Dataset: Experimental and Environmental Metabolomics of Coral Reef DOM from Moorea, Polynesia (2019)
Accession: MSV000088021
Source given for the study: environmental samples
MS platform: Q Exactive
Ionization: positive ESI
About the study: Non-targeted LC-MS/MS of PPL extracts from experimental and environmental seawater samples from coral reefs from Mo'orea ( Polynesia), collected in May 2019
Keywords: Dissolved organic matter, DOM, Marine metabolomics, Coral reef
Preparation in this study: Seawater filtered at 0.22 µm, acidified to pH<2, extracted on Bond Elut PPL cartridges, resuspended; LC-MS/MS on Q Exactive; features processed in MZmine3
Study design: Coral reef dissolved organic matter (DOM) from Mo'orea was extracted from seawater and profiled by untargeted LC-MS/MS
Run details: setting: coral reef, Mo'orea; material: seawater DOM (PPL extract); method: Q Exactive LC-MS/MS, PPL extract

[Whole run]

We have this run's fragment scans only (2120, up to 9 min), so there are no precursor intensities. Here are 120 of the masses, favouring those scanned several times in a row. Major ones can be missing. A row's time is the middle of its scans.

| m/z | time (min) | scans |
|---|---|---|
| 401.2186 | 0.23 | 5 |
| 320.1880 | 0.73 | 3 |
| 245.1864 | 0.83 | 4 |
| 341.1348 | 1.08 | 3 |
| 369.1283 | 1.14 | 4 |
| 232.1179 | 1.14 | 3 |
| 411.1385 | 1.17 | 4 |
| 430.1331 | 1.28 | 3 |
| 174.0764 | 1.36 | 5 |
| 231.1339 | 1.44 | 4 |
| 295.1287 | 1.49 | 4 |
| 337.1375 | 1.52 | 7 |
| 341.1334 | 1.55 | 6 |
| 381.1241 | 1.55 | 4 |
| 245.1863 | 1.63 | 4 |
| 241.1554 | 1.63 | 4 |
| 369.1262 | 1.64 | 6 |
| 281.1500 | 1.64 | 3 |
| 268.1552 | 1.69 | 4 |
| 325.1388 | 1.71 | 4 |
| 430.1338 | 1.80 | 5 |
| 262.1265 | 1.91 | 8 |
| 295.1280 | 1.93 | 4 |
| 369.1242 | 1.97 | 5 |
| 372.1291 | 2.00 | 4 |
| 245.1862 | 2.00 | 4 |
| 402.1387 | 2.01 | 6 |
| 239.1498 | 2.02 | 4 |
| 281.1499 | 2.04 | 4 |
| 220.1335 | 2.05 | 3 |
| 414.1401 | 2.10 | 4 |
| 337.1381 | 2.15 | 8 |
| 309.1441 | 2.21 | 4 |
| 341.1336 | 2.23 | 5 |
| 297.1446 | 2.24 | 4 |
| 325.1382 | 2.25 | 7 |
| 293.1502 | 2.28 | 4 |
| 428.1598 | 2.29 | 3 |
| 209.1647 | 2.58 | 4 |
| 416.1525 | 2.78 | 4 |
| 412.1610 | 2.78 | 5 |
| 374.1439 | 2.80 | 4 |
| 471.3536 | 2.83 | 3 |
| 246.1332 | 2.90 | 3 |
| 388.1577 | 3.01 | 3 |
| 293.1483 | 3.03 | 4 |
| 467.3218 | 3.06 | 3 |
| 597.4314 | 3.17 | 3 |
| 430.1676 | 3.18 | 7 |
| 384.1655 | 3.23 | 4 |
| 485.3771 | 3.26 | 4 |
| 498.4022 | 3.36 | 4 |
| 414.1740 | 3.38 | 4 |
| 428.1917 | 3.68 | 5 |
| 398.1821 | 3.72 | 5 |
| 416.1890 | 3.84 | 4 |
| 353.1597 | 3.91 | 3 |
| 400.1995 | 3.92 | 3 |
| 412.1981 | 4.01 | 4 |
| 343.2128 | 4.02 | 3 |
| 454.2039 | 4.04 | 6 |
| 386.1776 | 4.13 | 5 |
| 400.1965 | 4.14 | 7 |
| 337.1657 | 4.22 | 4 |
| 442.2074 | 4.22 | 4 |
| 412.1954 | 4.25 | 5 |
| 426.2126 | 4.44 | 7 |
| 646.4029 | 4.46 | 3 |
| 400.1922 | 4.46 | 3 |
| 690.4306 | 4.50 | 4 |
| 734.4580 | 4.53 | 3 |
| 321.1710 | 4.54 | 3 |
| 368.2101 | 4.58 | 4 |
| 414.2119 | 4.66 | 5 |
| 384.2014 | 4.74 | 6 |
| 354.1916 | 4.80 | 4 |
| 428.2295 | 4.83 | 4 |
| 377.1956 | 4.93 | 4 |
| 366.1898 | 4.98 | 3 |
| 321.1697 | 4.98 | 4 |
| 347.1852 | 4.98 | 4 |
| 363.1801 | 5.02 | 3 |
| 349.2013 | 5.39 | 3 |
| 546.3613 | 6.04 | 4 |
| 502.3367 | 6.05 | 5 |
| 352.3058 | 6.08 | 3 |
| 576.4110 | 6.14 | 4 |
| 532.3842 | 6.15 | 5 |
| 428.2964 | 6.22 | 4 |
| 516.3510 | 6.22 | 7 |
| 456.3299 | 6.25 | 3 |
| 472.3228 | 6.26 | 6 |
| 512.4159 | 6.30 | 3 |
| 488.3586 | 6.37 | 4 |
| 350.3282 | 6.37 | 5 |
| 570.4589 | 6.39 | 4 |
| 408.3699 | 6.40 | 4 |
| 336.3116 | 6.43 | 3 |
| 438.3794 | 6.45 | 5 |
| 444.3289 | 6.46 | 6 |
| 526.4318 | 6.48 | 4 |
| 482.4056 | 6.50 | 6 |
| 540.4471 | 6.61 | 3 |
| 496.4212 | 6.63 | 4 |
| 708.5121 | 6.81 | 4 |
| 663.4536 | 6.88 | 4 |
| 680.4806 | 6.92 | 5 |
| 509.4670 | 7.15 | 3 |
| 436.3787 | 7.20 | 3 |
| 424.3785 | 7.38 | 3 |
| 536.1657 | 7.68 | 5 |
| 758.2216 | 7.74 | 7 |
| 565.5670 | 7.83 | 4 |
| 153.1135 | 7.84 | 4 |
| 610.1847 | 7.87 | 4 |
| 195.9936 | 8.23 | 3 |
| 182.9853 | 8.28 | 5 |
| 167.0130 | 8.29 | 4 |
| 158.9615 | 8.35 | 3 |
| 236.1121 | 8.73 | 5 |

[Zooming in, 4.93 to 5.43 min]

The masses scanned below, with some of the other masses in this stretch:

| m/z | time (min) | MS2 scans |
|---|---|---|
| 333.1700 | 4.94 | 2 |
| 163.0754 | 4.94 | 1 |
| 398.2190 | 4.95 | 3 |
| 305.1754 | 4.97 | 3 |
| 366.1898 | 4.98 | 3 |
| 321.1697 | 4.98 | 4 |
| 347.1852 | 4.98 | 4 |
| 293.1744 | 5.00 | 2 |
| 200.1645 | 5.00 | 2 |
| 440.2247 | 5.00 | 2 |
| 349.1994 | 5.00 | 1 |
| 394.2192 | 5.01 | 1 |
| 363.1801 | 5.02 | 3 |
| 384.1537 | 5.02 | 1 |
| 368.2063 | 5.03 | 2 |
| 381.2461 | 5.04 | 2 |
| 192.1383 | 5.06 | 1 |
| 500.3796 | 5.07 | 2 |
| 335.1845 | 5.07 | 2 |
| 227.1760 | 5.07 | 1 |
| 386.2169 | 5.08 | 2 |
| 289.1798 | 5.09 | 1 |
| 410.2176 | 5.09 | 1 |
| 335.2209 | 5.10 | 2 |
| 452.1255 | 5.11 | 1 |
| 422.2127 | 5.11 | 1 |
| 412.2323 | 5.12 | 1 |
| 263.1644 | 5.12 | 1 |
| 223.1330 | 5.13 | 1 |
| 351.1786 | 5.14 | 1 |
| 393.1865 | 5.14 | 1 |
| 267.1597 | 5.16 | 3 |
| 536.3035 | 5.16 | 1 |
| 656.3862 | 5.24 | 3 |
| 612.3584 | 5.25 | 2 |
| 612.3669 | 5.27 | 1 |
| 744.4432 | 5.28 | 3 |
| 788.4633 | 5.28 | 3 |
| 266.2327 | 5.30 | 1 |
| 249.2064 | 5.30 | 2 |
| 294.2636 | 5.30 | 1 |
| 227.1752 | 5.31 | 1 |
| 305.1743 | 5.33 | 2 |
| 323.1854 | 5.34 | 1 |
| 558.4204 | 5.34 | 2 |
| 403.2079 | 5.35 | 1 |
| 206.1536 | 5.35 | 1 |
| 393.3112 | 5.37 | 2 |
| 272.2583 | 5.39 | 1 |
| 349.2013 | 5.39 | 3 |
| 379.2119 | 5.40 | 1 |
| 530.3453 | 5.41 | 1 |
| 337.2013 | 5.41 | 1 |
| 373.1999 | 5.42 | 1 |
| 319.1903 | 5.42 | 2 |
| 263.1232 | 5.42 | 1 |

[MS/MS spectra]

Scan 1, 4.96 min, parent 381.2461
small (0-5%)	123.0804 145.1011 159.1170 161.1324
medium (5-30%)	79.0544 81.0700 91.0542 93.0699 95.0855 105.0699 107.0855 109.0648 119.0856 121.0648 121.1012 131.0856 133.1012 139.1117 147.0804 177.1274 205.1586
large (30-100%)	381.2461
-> Formula candidates: C22H37O3S+ 0.52. Assuming C22H37O3S+: assigned product ions: 177.1274 C12H17O+, 121.1012 C9H13+, 93.0699 C7H9+, 81.0700 C6H9+. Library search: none.

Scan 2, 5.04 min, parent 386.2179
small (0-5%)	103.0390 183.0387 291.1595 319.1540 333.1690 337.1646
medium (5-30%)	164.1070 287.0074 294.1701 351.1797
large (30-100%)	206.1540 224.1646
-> Precursor loses C6H10O5 to 224.1646, C6H12O6 to 206.1540. Assigned ions: 294.1701 C16H24NO4+, 224.1646 C13H22NO2+, 206.1540 C13H20NO+, 164.1070 C10H14NO+. Ion C19H32NO7+, likely [M+H]+ of C19H31NO7; structure open. Estimated probability 0.88.

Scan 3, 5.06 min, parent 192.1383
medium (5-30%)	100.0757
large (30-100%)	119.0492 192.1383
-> Assigned product ions: 119.0492 C8H7O+, 100.0757 C5H10NO+. [M+H]+ of C12H17NO, probably DEET, CCN(CC)C(=O)c1cccc(C)c1. Estimated probability 0.82. Likely class: Benzene and substituted derivatives.
Chance of each structure for C12H17NO [M+H]+:
- DEET, CCN(CC)C(=O)c1cccc(C)c1, p=82%
- other, p=18%

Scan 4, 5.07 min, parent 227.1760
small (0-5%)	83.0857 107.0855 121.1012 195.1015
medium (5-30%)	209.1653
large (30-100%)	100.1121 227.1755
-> Assigned ions: 209.1653 C12H21N2O+, 100.1121 C6H14N+. The ion is C12H23N2O2+. Estimated probability 1.00.

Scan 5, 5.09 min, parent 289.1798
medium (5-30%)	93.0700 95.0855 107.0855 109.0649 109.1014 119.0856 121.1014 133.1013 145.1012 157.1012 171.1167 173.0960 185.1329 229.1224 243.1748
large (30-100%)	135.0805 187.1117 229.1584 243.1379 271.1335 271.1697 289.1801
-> The ion is C18H25O3+. Estimated probability 1.00.

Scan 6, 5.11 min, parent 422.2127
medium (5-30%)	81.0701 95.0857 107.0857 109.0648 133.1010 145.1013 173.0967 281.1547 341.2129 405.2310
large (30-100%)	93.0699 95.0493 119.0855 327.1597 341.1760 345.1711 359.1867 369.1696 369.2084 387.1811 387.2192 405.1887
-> By mass alone: 119.0855 C9H11+, 107.0857 C8H11+, 95.0493 C6H7O+, 93.0699 C7H9+, 81.0701 C6H9+. No formula scored well. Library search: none.

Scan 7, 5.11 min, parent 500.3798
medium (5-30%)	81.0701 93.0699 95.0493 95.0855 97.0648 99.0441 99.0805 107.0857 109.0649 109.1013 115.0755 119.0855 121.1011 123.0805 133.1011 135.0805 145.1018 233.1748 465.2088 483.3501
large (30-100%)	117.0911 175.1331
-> Fragment formulas: 233.1748 C12H25O4+, 175.1331 C9H19O3+, 117.0911 C6H13O2+, 115.0755 C6H11O2+. Likely PPG (8), CC(O)COC(C)COC(C)COC(C)COC(C)COC(C)COC(C)COC(C)CO or a close isomer (C24H50O9, [M+NH4]+). Estimated probability 0.80. Likely class: Organooxygen compounds.
Chance of each structure for C24H50O9 [M+NH4]+:
- PPG (8), CC(O)COC(C)COC(C)COC(C)COC(C)COC(C)COC(C)COC(C)CO, p=21%
- other, p=79%

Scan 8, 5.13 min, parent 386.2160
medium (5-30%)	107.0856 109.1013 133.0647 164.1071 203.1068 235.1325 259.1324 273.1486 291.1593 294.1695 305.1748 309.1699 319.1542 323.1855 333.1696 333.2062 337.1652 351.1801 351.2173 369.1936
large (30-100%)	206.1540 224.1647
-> Precursor loses H2O + NH3 to 351.1801. Fragment formulas: 351.1801 C19H27O6+, 224.1647 C13H22NO2+, 206.1540 C13H20NO+. Ion C19H32NO7+, likely [M+H]+ of C19H31NO7; structure open. Estimated probability 0.90.

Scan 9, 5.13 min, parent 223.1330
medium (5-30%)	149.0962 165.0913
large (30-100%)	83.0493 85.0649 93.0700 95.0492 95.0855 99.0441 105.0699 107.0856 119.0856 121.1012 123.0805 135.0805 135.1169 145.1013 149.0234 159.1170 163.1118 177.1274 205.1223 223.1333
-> Peaks explained: 177.1274 C12H17O+, 159.1170 C12H15+, 107.0856 C8H11+, 83.0493 C5H7O+. Ion C13H19O3+, likely [M+H]+ of C13H18O3; structure open. Estimated probability 0.85.

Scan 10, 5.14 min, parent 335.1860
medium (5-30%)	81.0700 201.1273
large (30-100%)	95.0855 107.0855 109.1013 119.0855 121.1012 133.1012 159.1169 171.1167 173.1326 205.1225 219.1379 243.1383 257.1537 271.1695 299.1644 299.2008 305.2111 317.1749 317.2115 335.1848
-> Precursor loses H2O to 317.1749, 2 H2O to 299.1644, CH2O2 + H2O to 271.1695, C6H10O5 to 173.1326. The ion is C19H27O5+. Estimated probability 1.00.

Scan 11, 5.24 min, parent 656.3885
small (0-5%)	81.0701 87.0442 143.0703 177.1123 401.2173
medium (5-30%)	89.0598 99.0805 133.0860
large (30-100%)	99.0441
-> Assigned product ions: 99.0441 C5H7O2+, 89.0598 C4H9O2+. Ion C30H58NO14+, likely [M+NH4]+ of C30H54O14; structure open. Estimated probability 0.99. Likely class: Carboxylic acids and derivatives.

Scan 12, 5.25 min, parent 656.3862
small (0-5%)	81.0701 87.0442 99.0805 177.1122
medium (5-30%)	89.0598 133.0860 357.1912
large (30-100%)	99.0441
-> Peaks explained: 357.1912 C18H29O7+, 177.1122 C8H17O4+, 133.0860 C6H13O3+, 99.0805 C6H11O+, 99.0441 C5H7O2+, 89.0598 C4H9O2+. Ion C30H58NO14+, likely [M+NH4]+ of C30H54O14; structure open. Estimated probability 0.99.

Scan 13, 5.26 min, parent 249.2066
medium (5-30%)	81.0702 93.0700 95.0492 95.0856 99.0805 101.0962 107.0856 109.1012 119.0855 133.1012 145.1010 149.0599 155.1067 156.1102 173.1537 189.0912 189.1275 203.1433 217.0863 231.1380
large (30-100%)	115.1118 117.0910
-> Assigned ions: 117.0910 C6H13O2+, 115.1118 C7H15O+. Ion C13H29O4+, likely [M+H]+ of C13H28O4; structure open. Estimated probability 0.90.

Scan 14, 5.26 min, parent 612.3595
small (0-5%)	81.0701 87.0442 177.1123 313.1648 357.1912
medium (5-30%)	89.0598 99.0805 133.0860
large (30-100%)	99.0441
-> Assigned ions: 313.1648 C16H25O6+, 133.0860 C6H13O3+, 99.0805 C6H11O+, 99.0441 C5H7O2+, 89.0598 C4H9O2+, 81.0701 C6H9+. Ion C28H54NO13+, likely [M+NH4]+ of C28H50O13; structure open. Estimated probability 0.99. Likely class: Carboxylic acids and derivatives.

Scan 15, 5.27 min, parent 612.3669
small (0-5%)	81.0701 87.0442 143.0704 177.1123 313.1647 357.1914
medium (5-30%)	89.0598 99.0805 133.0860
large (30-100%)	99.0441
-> Formula candidates: C32H55NO8P+ 0.76. Assuming C32H55NO8P+: fragments: 99.0805 C6H11O+, 99.0441 C5H7O2+. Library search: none.

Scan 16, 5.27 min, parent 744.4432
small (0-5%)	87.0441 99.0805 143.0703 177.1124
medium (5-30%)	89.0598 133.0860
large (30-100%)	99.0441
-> By mass alone: 133.0860 C6H13O3+, 99.0441 C5H7O2+, 89.0598 C4H9O2+. Possible markers: 89.0598 (polyethylene glycol unit). Formula candidates: C38H67NO11P+ 0.21. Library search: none.

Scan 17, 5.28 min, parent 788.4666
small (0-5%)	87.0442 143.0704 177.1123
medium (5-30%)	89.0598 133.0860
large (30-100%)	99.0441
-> Fragments: 99.0441 C5H7O2+, 89.0598 C4H9O2+. Ion C36H70NO17+, likely [M+NH4]+ of C36H66O17; structure open. Estimated probability 0.95.

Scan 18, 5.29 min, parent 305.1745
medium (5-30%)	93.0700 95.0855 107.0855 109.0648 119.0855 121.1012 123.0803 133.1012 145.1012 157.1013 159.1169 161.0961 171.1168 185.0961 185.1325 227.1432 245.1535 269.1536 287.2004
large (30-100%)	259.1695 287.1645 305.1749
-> The ion is C18H25O4+. Estimated probability 0.98.

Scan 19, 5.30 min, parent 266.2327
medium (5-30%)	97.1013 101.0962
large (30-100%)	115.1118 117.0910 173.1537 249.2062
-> Appears at about the same time as scan 13, and together they fit one molecule, C13H28O4, as [M+H]+ there and [M+NH4]+ here. Precursor loses NH3 to 249.2062. Fragments: 173.1537 C10H21O2+, 115.1118 C7H15O+. [M+NH4]+ of C13H28O4, probably Tri(propylene glycol) butyl ether, CCCCOCC(C)OCC(C)OCC(C)O. Estimated probability 0.71.
Chance of each structure for C13H28O4 [M+NH4]+:
- Tri(propylene glycol) butyl ether, CCCCOCC(C)OCC(C)OCC(C)O, p=71%
- 3-[3-(3-butoxypropoxy)propoxy]propan-1-ol, CCCCOCCCOCCCOCCCO, p=8%
- other, p=21%

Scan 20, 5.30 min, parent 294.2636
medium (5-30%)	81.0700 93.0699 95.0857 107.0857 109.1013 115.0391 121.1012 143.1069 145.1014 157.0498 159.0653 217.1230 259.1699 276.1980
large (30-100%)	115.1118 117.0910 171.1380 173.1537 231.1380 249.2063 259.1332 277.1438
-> Precursor loses C2H7N to 249.2063. Assigned product ions: 249.2063 C13H29O4+, 143.1069 C8H15O2+, 121.1012 C9H13+, 117.0910 C6H13O2+, 115.1118 C7H15O+, 95.0857 C7H11+. Ion C15H36NO4+, likely [M+NH4]+ of C15H32O4; structure open.

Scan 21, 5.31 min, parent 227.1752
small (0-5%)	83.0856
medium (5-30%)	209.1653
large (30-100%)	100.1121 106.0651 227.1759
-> Fragments: 209.1653 C12H21N2O+, 106.0651 C7H8N+, 100.1121 C6H14N+, 83.0856 C6H11+. Ion formula probably C12H23N2O2+. Estimated probability 0.87.

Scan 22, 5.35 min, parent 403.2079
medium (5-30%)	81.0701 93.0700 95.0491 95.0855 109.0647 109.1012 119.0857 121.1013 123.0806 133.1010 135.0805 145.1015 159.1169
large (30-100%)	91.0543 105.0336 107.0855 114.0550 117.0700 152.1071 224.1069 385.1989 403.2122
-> Precursor loses H2O to 385.1989. By mass alone: 152.1071 C9H14NO+, 117.0700 C9H9+, 114.0550 C5H8NO2+, 107.0855 C8H11+, 91.0543 C7H7+. Possible markers: 91.0543 (benzyl or tropylium). Formula candidates: C18H31N2O8+ 0.85. The first would be C18H30N2O8 as [M+H]+. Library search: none.

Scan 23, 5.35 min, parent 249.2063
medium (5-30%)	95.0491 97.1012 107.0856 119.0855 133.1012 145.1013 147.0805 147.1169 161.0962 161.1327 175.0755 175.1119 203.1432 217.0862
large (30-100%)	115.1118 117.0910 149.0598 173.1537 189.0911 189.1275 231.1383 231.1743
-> Appears at about the same time as scan 19, and together they fit one molecule, C13H28O4, as [M+NH4]+ there and [M+H]+ here. So this ion is probably C13H29O4+.

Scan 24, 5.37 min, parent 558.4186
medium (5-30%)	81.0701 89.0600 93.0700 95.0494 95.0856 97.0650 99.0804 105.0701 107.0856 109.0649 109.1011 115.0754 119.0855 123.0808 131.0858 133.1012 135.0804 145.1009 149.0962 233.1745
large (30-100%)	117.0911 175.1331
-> By mass alone: 117.0911 C6H13O2+, 115.0754 C6H11O2+, 107.0856 C8H11+, 97.0650 C6H9O+, 81.0701 C6H9+. Formula candidates: C31H60NO5S+ 0.29. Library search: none.

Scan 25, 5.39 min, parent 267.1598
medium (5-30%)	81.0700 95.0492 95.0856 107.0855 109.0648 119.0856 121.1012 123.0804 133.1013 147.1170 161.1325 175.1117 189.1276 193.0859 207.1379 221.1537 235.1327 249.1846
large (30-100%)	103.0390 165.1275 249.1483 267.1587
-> The ion is C15H23O4+. Estimated probability 1.00.

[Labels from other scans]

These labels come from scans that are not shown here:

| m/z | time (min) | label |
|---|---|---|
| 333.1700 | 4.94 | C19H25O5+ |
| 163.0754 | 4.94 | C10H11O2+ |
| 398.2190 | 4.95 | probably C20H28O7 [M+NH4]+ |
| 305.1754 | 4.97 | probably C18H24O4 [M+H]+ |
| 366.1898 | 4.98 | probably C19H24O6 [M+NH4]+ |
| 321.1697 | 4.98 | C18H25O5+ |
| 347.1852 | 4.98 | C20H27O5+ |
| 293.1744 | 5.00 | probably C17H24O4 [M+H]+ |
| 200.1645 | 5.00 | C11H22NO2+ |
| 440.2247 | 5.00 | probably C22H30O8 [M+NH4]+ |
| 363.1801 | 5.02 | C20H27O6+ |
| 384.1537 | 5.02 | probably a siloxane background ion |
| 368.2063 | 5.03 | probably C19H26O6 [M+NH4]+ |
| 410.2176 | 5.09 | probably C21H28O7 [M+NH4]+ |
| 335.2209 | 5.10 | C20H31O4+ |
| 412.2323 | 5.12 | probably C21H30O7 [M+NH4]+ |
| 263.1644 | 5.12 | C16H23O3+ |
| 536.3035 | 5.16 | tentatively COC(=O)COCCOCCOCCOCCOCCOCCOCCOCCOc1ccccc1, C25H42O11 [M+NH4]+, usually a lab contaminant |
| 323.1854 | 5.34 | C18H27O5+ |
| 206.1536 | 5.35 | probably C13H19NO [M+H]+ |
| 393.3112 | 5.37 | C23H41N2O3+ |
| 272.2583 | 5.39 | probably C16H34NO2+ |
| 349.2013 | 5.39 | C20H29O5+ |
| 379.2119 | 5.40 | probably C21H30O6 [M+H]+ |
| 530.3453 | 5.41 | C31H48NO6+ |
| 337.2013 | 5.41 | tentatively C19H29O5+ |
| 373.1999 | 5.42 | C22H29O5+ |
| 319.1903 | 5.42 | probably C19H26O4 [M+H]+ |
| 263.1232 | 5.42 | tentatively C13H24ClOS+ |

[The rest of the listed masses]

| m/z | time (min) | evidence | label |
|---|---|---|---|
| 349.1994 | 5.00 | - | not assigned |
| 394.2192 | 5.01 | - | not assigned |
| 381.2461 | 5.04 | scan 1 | not assigned |
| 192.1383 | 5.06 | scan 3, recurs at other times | likely DEET, C12H17NO [M+H]+ (perhaps background, or a peak's tail) |
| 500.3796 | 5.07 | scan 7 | likely PPG (8) or an isomer, C24H50O9 [M+NH4]+, usually a lab contaminant |
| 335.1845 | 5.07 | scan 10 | C19H27O5+ |
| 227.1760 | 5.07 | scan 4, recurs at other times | C12H23N2O2+ (perhaps background, or a peak's tail) |
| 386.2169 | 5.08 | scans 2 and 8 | probably C19H31NO7 [M+H]+ |
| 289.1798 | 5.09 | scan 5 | C18H25O3+ |
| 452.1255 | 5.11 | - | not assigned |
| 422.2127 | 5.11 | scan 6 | not assigned |
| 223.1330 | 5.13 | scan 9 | probably C13H18O3 [M+H]+ |
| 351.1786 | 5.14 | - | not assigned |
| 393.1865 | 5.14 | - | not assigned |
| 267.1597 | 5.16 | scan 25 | C15H23O4+ |
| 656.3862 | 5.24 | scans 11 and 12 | probably C30H54O14 [M+NH4]+ |
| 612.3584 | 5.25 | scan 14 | probably C28H50O13 [M+NH4]+ |
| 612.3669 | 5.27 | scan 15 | not assigned |
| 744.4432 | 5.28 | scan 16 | not assigned |
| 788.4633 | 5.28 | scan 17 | probably C36H66O17 [M+NH4]+ |
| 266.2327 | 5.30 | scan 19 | likely Tri(propylene glycol) butyl ether, C13H28O4 [M+NH4]+, usually a lab contaminant |
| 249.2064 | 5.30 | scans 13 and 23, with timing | probably [M+H]+ of the molecule that gives 266.2327 (likely Tri(propylene glycol) butyl ether), usually a lab contaminant |
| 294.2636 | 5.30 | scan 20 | probably C15H32O4 [M+NH4]+ |
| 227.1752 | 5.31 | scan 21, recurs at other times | tentatively C12H23N2O2+ (perhaps background, or a peak's tail) |
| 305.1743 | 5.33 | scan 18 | C18H25O4+ |
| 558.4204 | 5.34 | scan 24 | not assigned |
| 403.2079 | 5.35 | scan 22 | not assigned |

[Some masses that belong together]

- At 5.30 min, 2 masses probably come from one molecule, likely Tri(propylene glycol) butyl ether (C13H28O4), usually a lab contaminant: 266.2327 [M+NH4]+ and 249.2064 [M+H]+.